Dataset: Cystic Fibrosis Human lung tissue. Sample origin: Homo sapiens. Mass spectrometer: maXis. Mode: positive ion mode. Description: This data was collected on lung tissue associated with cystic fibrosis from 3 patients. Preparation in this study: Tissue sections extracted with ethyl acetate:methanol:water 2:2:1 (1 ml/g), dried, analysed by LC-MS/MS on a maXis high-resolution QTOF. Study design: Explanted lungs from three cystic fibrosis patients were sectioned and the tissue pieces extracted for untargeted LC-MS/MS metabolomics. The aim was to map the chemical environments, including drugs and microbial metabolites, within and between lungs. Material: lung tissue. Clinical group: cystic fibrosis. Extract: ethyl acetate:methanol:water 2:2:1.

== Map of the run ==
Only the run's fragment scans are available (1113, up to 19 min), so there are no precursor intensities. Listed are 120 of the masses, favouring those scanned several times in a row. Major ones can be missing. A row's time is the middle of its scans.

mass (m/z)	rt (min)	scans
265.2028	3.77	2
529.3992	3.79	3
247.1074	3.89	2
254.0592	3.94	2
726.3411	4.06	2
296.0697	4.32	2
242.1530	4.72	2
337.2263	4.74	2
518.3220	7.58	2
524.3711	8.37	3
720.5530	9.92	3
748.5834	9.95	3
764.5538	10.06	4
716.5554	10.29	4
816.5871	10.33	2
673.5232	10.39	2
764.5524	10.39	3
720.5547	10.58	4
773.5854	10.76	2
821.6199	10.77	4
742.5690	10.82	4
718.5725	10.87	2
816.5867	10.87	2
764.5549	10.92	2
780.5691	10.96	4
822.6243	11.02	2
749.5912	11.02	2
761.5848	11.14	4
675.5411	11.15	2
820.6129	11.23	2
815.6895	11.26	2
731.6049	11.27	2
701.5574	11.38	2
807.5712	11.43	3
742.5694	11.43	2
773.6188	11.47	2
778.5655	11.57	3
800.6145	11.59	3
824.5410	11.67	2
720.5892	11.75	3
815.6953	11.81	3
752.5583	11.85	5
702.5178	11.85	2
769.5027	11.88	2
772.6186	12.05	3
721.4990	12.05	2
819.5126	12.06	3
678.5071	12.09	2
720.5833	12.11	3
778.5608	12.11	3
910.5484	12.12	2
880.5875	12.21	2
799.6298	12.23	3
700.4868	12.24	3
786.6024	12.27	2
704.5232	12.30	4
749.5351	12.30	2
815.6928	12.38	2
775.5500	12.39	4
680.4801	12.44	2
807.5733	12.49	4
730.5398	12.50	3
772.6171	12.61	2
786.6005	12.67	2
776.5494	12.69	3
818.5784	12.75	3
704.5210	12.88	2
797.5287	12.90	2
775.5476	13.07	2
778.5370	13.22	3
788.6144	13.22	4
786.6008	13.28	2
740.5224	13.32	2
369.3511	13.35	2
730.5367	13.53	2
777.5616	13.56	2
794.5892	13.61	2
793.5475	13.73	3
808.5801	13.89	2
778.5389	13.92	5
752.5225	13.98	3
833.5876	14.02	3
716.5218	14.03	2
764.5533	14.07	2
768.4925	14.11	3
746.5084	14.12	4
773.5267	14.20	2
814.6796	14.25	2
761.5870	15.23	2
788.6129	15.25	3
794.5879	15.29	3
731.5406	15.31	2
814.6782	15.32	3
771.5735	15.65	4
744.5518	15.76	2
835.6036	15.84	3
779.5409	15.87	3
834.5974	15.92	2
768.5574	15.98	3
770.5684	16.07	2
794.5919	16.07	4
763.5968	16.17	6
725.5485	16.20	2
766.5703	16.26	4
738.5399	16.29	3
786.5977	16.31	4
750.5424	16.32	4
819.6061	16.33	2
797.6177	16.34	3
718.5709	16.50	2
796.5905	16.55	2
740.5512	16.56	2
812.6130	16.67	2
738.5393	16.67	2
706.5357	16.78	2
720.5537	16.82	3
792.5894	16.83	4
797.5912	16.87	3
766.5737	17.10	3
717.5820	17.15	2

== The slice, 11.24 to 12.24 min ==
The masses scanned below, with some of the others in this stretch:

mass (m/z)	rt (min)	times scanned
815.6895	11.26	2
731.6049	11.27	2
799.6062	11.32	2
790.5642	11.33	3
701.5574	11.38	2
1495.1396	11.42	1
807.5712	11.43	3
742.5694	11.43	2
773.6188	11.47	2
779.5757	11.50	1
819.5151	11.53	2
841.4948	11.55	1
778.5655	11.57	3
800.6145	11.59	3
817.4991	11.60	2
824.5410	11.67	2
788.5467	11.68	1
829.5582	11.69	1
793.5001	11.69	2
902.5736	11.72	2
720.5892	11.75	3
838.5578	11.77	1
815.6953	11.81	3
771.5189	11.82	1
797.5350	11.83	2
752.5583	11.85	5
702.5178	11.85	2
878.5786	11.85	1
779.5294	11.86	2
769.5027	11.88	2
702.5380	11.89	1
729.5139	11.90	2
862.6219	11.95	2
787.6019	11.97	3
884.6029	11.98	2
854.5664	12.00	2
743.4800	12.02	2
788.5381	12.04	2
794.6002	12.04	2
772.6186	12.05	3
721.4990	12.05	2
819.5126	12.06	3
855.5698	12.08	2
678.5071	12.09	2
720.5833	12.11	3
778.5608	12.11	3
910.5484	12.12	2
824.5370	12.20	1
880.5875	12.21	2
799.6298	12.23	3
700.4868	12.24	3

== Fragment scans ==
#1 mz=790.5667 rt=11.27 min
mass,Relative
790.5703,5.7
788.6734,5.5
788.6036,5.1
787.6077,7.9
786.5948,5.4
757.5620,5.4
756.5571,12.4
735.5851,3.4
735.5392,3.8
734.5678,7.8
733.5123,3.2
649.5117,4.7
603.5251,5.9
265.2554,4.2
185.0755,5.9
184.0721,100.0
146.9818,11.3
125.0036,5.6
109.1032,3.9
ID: Tentatively the lipid PC O-38:7 (C46H80NO7P, [M+H]+). This scan alone may not settle the call.

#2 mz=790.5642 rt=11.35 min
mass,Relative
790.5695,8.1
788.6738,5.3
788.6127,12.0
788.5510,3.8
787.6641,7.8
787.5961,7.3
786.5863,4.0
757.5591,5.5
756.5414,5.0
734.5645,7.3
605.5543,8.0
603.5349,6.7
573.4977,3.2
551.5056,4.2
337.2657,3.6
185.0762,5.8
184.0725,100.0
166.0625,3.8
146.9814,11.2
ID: Best ion formula, uncertain: C42H81NO10P+. This scan alone may not settle the call.

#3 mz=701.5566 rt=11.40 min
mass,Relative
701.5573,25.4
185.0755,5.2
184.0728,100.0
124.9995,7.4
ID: Likely formula C39H77N2O6P ([M+H]+, ion C39H78N2O6P+). Likely class: Sphingolipids.

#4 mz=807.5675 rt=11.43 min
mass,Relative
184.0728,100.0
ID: Likely the lipid PC 38:6 (C46H80NO8P, [M+H]+). The selected precursor is its M+1 isotope peak.

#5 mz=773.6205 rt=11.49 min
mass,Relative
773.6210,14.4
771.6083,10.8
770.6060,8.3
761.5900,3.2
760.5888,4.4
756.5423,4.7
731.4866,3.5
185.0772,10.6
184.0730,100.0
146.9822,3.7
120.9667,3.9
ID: Likely the lipid PC O-36:2 (C44H86NO7P, [M+H]+). The selected precursor is its M+1 isotope peak.

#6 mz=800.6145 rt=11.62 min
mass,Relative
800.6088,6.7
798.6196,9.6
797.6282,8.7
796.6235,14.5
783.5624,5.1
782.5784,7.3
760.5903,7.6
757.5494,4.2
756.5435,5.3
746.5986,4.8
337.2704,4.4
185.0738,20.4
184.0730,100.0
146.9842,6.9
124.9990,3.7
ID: Likely formula C45H86NO8P ([M+H]+, ion C45H87NO8P+). This scan alone may not settle the call.

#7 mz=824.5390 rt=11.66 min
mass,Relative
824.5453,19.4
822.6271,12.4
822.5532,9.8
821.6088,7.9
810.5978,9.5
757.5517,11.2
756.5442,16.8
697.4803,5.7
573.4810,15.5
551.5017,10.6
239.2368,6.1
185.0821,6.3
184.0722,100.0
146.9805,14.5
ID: Best ion formula, uncertain: C43H80NNaO10P+. This ion alone may not settle the call.

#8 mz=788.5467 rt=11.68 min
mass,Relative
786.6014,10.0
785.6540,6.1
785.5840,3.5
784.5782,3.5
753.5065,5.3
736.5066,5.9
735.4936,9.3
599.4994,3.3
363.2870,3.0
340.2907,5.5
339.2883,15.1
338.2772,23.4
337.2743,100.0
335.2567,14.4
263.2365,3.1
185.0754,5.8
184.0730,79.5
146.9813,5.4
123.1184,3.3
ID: Ion formula C42H79NO10P+; adduct and structure open.

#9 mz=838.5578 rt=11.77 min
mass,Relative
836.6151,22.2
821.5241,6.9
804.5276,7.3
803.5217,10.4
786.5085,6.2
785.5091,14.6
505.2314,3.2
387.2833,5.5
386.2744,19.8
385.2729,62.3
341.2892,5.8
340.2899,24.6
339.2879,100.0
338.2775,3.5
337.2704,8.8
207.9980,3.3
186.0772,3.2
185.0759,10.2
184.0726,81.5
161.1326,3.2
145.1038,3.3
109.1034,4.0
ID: Ion formula C46H81NO10P+; adduct and structure open. Likely class: Glycerophospholipids.

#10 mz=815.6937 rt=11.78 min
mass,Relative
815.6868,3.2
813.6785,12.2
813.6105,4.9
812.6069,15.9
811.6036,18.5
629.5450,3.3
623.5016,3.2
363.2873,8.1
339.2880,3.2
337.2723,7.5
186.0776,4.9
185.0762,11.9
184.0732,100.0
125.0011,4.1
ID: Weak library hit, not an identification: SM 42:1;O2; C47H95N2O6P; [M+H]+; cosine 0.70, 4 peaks.

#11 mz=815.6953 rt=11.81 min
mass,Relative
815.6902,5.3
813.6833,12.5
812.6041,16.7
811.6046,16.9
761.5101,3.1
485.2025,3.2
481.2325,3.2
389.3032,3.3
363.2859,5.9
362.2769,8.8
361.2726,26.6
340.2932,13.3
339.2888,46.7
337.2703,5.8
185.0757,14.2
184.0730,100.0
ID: Lipid: SM 42:1;O2 (C47H95N2O6P, [M+H]+).

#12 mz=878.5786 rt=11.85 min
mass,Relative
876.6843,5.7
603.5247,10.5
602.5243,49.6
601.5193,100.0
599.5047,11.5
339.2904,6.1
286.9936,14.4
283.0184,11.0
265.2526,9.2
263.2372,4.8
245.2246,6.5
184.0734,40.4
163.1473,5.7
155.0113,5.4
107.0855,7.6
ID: Ion formula C45H85NO13P+; adduct and structure open. Likely class: Glycerophospholipids.

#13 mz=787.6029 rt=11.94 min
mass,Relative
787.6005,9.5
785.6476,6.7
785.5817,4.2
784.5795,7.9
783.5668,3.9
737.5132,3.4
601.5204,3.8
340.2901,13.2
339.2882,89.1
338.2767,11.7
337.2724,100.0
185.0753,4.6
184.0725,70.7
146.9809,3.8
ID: Best ion formula, uncertain: C44H85NO8P+. Likely class: Glycerophospholipids. The selected precursor is its M+1 isotope peak.

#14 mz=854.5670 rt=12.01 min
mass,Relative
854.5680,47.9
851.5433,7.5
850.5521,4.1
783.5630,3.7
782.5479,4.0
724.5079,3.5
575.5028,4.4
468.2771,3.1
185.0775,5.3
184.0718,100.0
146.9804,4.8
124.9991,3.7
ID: Lipid PC 42:10 (C50H80NO8P, [M+H]+); chains and positions are not fixed.

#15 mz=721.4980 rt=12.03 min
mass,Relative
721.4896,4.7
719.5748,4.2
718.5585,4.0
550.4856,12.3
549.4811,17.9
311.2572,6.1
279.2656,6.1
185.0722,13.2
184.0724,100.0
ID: Candidate ion formulas, none certain: C38H74O10P+, score 0.16.

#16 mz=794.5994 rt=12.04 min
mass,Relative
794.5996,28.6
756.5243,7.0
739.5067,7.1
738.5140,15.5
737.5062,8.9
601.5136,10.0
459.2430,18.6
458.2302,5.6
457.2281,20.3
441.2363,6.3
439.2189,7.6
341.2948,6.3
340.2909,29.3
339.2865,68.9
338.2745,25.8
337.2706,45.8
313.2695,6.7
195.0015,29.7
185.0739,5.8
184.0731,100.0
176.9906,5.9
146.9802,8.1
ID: Ion formula C44H86NNaO7P+; adduct and structure open. Likely class: Glycerophospholipids. This ion alone may not settle the call.

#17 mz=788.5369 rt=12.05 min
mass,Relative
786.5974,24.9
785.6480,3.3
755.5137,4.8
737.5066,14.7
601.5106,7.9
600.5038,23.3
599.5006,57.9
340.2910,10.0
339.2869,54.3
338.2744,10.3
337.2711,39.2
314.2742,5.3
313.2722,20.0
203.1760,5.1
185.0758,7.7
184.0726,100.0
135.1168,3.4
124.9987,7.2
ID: Ion formula C42H79NO10P+; adduct and structure open.

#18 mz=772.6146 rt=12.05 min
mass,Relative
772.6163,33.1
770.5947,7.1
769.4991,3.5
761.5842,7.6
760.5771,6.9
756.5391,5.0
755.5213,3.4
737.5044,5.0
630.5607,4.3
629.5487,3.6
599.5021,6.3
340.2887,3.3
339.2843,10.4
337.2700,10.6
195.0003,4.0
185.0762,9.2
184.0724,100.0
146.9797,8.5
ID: Likely formula C44H86NO7P ([M+H]+, ion C44H87NO7P+). Likely class: Glycerophospholipids. This scan alone may not settle the call.

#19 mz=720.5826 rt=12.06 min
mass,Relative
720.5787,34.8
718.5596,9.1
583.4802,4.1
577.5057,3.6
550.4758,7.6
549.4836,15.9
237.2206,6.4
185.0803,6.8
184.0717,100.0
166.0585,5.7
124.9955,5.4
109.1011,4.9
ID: Likely the lipid PC O-32:0 (C40H82NO7P, [M+H]+).

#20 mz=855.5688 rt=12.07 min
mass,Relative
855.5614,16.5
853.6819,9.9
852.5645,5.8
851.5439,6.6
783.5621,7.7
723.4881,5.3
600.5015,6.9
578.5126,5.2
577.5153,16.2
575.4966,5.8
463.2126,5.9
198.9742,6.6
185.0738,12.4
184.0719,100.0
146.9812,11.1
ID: Tentatively the lipid PC 42:10 (C50H80NO8P, [M+H]+). The selected precursor is its M+1 isotope peak.

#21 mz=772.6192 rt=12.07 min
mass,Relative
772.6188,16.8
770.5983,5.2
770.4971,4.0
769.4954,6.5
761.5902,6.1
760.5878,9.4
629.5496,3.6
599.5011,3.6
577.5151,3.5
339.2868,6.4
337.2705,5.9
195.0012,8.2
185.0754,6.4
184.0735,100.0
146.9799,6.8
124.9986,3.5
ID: Likely formula C44H86NO7P ([M+H]+, ion C44H87NO7P+).

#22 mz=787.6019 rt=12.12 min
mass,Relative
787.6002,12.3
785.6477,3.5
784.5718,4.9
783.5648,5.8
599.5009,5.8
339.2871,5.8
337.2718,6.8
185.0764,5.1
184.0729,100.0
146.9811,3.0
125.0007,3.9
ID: Likely formula C43H80NO8P ([M+NH4]+, ion C43H84N2O8P+). This scan alone may not settle the call.

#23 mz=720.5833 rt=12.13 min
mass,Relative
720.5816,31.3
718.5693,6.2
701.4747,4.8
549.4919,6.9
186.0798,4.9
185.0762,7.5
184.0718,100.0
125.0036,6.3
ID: Likely the lipid PC O-32:0 (C40H82NO7P, [M+H]+). This scan alone may not settle the call.

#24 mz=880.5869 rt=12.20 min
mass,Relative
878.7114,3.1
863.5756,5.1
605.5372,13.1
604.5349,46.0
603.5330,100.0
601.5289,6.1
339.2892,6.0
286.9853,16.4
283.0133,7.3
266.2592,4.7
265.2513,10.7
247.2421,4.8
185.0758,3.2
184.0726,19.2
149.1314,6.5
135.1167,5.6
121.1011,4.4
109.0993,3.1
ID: phosphatidylinositol; PI 36:2; C45H83O13P; [M+NH4]+.

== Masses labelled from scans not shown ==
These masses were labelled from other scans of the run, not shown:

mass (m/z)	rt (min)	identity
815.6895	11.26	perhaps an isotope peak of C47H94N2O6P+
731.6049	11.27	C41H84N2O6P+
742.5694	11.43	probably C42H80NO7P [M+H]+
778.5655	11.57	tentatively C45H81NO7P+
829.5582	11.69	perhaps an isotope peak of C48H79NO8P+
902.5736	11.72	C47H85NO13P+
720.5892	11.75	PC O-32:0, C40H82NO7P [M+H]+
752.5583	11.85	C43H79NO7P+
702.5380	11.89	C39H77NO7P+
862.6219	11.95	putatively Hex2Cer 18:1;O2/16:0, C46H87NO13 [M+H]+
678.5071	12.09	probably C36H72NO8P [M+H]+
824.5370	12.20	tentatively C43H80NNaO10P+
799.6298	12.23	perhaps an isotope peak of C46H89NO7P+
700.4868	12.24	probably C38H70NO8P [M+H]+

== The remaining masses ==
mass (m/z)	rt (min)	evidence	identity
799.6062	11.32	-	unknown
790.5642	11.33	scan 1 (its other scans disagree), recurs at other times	tentatively PC O-38:7, C46H80NO7P [M+H]+ (perhaps background, or a peak's tail)
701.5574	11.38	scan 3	probably C39H77N2O6P [M+H]+
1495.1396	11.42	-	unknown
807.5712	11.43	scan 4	perhaps an isotope peak of C46H81NO8P+
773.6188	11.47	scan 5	perhaps an isotope peak of C44H87NO7P+
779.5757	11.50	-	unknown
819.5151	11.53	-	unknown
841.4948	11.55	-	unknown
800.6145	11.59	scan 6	probably C45H86NO8P [M+H]+
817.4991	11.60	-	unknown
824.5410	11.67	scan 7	tentatively C43H80NNaO10P+
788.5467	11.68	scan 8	C42H79NO10P+
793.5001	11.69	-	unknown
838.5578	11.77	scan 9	C46H81NO10P+
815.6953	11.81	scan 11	SM 42:1;O2, C47H95N2O6P [M+H]+
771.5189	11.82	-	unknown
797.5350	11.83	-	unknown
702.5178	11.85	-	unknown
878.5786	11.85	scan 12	C45H85NO13P+
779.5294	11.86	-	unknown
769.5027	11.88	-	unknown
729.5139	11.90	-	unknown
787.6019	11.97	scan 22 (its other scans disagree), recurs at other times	probably C43H80NO8P [M+NH4]+ (perhaps background, or a peak's tail)
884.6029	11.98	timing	probably [M+Na]+ of the molecule that gives 862.6219 (putatively Hex2Cer 18:1;O2/16:0)
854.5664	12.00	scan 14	PC 42:10, C50H80NO8P [M+H]+
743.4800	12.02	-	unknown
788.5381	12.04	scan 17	C42H79NO10P+
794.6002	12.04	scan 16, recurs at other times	probably C44H86NNaO7P+ (perhaps background, or a peak's tail)
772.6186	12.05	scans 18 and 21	probably C44H86NO7P [M+H]+
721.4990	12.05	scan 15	unknown
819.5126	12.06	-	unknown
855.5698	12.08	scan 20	perhaps an isotope peak of C50H81NO8P+
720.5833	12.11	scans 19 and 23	likely PC O-32:0, C40H82NO7P [M+H]+
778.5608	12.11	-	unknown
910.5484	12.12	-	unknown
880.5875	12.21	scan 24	PI 36:2, C45H83O13P [M+NH4]+

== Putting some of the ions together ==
- At 11.95 min, 2 masses probably come from one molecule, putatively Hex2Cer 18:1;O2/16:0 (C46H87NO13): 862.6219 [M+H]+ and 884.6029 [M+Na]+.